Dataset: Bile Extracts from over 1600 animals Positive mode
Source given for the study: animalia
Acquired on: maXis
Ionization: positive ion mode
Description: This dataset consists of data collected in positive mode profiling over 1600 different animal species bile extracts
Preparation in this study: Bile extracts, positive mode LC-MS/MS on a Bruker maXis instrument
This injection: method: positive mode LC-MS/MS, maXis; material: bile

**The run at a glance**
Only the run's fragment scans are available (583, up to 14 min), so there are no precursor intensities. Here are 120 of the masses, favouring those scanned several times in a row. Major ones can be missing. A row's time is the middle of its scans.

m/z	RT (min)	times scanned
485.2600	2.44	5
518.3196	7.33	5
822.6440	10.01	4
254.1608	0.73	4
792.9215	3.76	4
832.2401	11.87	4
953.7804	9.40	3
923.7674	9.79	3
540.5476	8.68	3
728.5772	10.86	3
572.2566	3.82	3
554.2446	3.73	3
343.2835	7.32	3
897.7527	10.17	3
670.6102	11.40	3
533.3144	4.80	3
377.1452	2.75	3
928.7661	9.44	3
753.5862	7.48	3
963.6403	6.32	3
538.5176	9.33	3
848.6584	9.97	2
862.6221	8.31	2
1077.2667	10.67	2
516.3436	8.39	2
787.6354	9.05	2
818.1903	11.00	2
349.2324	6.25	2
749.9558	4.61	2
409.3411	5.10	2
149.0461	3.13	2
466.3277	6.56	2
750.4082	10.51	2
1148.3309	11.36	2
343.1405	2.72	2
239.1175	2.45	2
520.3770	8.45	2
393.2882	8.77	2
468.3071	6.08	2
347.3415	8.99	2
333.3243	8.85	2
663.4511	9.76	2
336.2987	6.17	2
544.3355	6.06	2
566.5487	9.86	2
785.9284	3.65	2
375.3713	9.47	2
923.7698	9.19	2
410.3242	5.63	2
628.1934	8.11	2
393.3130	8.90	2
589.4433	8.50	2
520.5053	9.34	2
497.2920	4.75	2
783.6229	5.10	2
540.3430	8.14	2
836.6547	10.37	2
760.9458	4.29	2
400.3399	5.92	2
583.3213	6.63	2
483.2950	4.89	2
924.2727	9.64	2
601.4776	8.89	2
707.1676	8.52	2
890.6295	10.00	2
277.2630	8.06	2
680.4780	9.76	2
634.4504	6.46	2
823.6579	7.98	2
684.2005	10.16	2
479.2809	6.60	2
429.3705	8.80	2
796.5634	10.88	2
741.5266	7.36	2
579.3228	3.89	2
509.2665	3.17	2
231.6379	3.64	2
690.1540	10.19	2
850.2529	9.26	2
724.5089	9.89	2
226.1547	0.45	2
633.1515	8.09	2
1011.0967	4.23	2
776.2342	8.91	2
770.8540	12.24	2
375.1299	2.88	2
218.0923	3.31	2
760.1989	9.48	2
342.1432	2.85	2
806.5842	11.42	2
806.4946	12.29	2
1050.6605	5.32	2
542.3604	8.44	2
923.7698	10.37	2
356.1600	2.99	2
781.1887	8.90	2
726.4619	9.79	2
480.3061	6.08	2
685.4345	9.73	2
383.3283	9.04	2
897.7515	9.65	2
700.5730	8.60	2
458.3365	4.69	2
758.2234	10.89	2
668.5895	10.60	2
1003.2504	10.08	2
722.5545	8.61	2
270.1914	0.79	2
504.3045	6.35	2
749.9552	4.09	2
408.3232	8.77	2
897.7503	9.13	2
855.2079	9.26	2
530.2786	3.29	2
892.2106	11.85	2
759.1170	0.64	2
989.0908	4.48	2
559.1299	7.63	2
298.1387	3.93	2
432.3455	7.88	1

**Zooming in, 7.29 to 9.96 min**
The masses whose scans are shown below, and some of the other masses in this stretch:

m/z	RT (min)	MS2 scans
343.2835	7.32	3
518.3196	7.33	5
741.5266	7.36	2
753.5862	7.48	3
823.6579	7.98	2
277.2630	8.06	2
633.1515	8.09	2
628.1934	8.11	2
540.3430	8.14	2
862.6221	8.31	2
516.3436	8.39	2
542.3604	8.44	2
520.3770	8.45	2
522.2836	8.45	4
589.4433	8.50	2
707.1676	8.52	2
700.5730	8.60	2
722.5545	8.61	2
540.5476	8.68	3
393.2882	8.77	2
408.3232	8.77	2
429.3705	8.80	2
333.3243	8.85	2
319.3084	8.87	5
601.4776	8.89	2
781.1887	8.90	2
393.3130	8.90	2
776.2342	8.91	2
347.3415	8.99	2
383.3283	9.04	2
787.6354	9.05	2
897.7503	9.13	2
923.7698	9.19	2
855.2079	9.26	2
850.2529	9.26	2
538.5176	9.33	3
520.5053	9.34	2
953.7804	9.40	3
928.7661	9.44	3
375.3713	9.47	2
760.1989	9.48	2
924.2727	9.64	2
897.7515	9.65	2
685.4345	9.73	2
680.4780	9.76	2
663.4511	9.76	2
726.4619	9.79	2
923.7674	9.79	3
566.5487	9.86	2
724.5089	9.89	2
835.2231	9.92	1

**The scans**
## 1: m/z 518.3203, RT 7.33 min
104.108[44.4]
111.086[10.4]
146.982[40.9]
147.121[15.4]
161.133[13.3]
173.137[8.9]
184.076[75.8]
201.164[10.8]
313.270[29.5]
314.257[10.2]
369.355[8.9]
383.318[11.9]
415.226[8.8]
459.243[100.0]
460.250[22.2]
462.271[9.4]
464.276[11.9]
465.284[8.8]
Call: The ion is C24H50NNaO7P+. Likely class: Glycerophospholipids.
Annotated peaks: 104.108: C5H14NO+; 146.982: C2H5NaO4P+; 161.133: C12H17+; 184.076: C12H10NO+; 201.164: C15H21+; 383.318: C23H43O4+

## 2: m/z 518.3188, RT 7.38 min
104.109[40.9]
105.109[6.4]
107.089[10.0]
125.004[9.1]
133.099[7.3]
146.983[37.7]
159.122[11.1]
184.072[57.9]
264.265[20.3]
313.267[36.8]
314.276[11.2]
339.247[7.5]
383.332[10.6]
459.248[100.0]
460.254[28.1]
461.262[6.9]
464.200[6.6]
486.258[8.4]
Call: Probably LPC 16:0, C24H50NO7P, as [M+Na]+.
Annotated peaks: 264.265: C16H35NNa+; 459.248: C21H41NaO7P+ loss of C3H9N; 461.262: C21H43NaO7P+ loss of C3H7N

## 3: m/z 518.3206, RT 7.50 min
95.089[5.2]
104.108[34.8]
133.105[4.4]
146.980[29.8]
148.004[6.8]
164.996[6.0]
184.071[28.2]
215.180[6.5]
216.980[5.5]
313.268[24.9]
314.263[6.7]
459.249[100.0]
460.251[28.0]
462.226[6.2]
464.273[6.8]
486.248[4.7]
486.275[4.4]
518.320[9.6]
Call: Probably LPC 16:0, C24H50NO7P, as [M+Na]+.
Annotated peaks: 104.108: C5H14NO+; 215.180: C16H23+; 459.249: C21H41NaO7P+ loss of C3H9N; 464.273: C20H44NNaO7P+ loss of C4H6; 518.320: C24H50NNaO7P+ (precursor)

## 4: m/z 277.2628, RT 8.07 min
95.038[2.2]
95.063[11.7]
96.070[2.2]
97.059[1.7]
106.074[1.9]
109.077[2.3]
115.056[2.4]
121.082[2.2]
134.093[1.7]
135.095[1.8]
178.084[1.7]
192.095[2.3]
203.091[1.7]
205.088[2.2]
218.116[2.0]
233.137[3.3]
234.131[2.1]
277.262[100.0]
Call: Best ion formula, uncertain: C18H33N2+. A better scan would help confirm this.

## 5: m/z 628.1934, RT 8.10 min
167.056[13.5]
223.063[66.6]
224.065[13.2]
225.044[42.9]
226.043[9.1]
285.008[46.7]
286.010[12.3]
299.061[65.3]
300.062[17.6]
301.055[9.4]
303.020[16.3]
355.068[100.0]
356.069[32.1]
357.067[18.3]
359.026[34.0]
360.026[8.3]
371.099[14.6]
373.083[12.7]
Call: Likely siloxane background ion.

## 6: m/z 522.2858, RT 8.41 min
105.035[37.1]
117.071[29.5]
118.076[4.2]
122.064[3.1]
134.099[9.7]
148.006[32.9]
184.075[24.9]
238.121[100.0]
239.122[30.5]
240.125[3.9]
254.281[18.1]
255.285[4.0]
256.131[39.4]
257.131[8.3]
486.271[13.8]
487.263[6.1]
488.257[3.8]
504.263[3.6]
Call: Best ion formula, uncertain: C26H45NNaO6S+. Likely class: Steroids and steroid derivatives. A better scan would help confirm this.
Structure candidates for C26H45NO6S [M+Na]+, most likely first: Taurodeoxycholic acid, CC(CCC(=O)NCCS(=O)(=O)O)C1CCC2C3CCC4CC(O)CCC4(C)C3CC(O)C12C (20%); something else (80%)
Annotated peaks: 105.035: C7H5O+; 117.071: C9H9+; 134.099: C6H16NS+

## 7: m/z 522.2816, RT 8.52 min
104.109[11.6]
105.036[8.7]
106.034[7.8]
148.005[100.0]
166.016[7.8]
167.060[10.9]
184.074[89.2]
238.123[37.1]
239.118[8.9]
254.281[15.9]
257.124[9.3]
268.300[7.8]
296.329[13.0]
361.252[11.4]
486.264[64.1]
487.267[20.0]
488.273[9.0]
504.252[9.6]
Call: Losses from the precursor: 2 H2O to 486.264. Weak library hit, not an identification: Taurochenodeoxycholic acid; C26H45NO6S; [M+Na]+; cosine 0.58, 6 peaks.

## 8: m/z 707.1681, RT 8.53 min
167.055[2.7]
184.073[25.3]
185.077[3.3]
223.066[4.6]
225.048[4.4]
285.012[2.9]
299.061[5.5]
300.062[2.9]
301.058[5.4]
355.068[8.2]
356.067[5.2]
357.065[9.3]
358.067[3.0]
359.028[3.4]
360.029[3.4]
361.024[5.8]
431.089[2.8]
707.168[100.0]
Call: Likely siloxane background ion. A better scan would help confirm this.

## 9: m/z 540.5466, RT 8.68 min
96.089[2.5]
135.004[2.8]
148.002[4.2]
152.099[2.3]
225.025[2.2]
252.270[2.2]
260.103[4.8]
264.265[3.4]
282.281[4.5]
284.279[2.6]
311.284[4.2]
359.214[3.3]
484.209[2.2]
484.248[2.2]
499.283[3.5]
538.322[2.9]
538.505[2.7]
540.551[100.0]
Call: Likely inorganic or metal-containing ion. A better scan would help confirm this.

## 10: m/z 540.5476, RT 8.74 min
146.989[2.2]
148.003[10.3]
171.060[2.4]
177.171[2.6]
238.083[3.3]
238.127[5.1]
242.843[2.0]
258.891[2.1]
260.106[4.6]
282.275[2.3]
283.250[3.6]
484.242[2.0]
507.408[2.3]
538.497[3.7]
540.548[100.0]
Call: Likely inorganic or metal-containing ion. A better scan would help confirm this.

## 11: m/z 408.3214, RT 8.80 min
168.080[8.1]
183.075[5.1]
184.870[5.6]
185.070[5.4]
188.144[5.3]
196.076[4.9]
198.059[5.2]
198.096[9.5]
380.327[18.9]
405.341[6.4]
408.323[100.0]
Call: Best ion formula, uncertain: C28H42NO+. A better scan would help confirm this.

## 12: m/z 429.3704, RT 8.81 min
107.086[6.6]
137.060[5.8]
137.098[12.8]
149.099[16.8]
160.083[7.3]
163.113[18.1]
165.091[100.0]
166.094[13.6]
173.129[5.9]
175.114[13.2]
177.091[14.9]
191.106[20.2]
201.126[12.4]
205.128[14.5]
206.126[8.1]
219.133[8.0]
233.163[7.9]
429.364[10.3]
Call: The ion is C29H49O2+. Likely class: Prenol lipids. A better scan would help confirm this.
Structure candidates for C29H48O2 [M+H]+, most likely first: Cc1c(C)c2c(c(C)c1O)C=CC(C)(CCCC(C)CCCC(C)CCCC(C)C)O2 (24%); C=C(C)C(CCC(C)CCCC(C)C)CCC1(C)CCc2c(C)c(O)c(C)c(C)c2O1 (4%); something else (72%)
Annotated peaks: 107.086: C8H11+; 137.060: C8H9O2+; 163.113: C11H15O+; 165.091: C10H13O2+; 177.091: C11H13O2+; 191.106: C12H15O2+; 201.126: C14H17O+

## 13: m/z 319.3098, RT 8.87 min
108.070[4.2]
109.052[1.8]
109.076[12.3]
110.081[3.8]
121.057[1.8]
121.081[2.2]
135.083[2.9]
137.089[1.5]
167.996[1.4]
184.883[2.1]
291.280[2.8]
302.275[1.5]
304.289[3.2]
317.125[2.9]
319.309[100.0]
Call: Best ion formula, uncertain: C21H39N2+. A better scan would help confirm this.
Annotated peaks: 109.076: C6H9N2+; 291.280: C19H35N2+ loss of C2H4; 319.309: C21H39N2+ (precursor)

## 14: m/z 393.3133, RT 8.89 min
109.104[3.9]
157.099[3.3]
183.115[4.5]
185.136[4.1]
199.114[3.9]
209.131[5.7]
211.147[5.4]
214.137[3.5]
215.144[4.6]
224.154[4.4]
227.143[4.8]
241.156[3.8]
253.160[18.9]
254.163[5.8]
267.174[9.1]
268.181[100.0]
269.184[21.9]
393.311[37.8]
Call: Best ion formula, uncertain: C28H41O+. This spectrum alone may not be enough to confirm it.
Structure candidates for C28H40O [M+H]+, most likely first: Ergosta-4,6,8(14),22-tetraen-3-one, CC(C)C(C)C=CC(C)C1CCC2=C3C=CC4=CC(=O)CCC4(C)C3CCC21C (18%); something else (82%)
Annotated peaks: 209.131: C16H17+; 211.147: C16H19+; 215.144: C15H19O+; 227.143: C16H19O+; 253.160: C18H21O+; 267.174: C19H23O+; 393.311: C28H41O+ (precursor)

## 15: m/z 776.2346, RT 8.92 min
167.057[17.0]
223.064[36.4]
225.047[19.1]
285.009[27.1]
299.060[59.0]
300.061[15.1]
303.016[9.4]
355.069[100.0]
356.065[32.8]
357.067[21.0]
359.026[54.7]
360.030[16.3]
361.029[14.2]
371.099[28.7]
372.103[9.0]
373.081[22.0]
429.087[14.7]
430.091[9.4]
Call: Likely siloxane background ion.

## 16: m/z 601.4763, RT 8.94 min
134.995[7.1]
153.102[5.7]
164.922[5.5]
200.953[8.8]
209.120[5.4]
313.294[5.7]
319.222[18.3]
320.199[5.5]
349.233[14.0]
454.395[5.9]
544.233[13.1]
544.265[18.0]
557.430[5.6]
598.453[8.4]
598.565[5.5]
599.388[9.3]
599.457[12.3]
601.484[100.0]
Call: Best ion formula, uncertain: C36H66NaO5+. A better scan would help confirm this.

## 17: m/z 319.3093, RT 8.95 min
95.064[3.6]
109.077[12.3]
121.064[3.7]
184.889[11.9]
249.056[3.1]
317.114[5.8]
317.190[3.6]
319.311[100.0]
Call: Best ion formula, uncertain: C21H39N2+. A better scan would help confirm this.

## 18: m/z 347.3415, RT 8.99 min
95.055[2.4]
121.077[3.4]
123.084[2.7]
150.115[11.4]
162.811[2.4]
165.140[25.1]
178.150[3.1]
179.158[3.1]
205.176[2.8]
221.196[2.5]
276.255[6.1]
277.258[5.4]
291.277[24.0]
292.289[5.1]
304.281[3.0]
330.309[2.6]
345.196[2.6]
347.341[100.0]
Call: By mass alone: 165.140 C10H17N2+. Tentative formulas, best first: C23H43N2+ 0.23.

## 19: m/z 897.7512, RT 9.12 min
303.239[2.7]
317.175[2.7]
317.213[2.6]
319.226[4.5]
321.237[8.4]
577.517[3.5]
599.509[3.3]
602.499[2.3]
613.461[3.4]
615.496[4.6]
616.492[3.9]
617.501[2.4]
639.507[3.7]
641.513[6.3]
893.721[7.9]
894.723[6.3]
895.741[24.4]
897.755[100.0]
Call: Best ion formula, uncertain: C55H102NaO7+. A better scan would help confirm this.

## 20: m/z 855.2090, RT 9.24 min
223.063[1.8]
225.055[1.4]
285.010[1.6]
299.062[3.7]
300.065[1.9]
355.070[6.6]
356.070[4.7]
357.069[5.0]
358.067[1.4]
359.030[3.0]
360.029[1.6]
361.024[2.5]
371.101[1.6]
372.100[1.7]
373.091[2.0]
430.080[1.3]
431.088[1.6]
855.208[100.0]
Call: Best ion formula, uncertain: C42H40NaO18+. A better scan would help confirm this.
Annotated peaks: 225.055: C14H9O3+; 285.010: C7H9O12+; 299.062: C9H15O11+; 371.101: C25H16NaO2+; 855.208: C42H40NaO18+ (precursor)

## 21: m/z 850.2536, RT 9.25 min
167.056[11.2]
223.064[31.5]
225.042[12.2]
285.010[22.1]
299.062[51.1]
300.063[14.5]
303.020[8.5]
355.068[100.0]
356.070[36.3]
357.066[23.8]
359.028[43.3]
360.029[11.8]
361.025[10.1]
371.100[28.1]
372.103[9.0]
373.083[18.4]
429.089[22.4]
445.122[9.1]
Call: Likely siloxane background ion.

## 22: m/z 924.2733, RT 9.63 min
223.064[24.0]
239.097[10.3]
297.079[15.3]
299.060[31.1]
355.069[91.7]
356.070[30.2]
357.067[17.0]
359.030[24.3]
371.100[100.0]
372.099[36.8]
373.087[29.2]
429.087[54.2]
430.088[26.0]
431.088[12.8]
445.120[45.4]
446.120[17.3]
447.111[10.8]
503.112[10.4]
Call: Likely siloxane background ion.

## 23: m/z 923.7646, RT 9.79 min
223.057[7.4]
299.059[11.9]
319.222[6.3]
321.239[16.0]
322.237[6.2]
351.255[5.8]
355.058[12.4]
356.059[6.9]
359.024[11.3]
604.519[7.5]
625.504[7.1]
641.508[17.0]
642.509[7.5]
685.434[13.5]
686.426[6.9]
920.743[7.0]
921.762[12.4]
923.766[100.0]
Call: Likely siloxane background ion. A better scan would help confirm this.

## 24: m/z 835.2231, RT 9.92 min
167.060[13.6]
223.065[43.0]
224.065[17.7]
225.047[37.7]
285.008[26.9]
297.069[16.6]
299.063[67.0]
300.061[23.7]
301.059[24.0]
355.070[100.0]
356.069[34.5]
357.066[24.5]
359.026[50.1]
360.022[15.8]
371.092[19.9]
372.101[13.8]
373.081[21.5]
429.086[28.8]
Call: Likely siloxane background ion.

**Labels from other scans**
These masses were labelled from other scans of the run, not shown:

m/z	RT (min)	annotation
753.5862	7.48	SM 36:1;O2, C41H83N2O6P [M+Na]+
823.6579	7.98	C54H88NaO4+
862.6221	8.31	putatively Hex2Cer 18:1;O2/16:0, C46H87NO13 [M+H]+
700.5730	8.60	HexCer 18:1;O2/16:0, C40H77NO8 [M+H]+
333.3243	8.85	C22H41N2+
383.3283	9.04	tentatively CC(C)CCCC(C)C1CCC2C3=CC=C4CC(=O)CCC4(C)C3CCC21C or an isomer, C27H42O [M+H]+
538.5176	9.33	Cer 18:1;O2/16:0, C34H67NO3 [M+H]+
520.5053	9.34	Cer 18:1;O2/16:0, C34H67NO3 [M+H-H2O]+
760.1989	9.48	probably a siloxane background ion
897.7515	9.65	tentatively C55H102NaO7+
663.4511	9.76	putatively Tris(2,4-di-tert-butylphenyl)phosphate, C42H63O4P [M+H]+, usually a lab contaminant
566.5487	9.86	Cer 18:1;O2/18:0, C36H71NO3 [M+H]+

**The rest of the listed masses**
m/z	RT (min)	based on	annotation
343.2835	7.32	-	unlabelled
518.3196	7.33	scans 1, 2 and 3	likely LPC 16:0, C24H50NO7P [M+Na]+
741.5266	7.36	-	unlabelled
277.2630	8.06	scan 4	tentatively C18H33N2+
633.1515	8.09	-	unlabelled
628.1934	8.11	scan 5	probably a siloxane background ion
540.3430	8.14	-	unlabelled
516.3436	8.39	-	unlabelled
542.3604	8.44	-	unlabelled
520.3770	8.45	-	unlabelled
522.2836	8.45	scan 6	tentatively C26H45NNaO6S+
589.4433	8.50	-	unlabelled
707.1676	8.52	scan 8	probably a siloxane background ion
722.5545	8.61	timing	probably [M+Na]+ of the molecule that gives 700.5730 (HexCer 18:1;O2/16:0)
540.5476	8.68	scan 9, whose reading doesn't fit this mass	unlabelled
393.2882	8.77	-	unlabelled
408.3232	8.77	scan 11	tentatively C28H42NO+
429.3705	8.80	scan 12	probably C29H49O2+
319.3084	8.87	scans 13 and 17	tentatively C21H39N2+
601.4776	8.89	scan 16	tentatively C36H66NaO5+
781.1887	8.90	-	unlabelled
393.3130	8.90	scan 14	tentatively C28H41O+
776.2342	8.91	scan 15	probably a siloxane background ion
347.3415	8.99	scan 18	unlabelled
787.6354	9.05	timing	probably [2M+Na]+ of the molecule that gives 383.3283 (C27H42O)
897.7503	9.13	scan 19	tentatively C55H102NaO7+
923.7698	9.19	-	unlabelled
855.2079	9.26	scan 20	tentatively C42H40NaO18+
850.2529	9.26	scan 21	probably a siloxane background ion
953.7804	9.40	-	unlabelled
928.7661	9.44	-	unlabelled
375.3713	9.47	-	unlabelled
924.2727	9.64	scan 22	probably a siloxane background ion
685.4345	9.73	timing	probably [M+Na]+ of the molecule that gives 663.4511 (putatively Tris(2,4-di-tert-butylphenyl)phosphate), usually a lab contaminant
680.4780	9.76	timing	probably [M+NH4]+ of the molecule that gives 663.4511 (putatively Tris(2,4-di-tert-butylphenyl)phosphate), usually a lab contaminant
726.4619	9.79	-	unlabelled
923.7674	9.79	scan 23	probably a siloxane background ion
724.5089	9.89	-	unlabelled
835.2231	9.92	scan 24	probably a siloxane background ion

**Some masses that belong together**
- At 8.60 min, 2 masses probably come from one molecule, HexCer 18:1;O2/16:0 (C40H77NO8): 700.5730 [M+H]+ and 722.5545 [M+Na]+.
- At 9.04 min, 2 masses probably come from one molecule, tentatively CC(C)CCCC(C)C1CCC2C3=CC=C4CC(=O)CCC4(C)C3CCC21C or an isomer (C27H42O): 383.3283 [M+H]+ and 787.6354 [2M+Na]+.
- At 9.76 min, 3 masses probably come from one molecule, putatively Tris(2,4-di-tert-butylphenyl)phosphate (C42H63O4P), usually a lab contaminant: 663.4511 [M+H]+, 685.4345 [M+Na]+ and 680.4780 [M+NH4]+.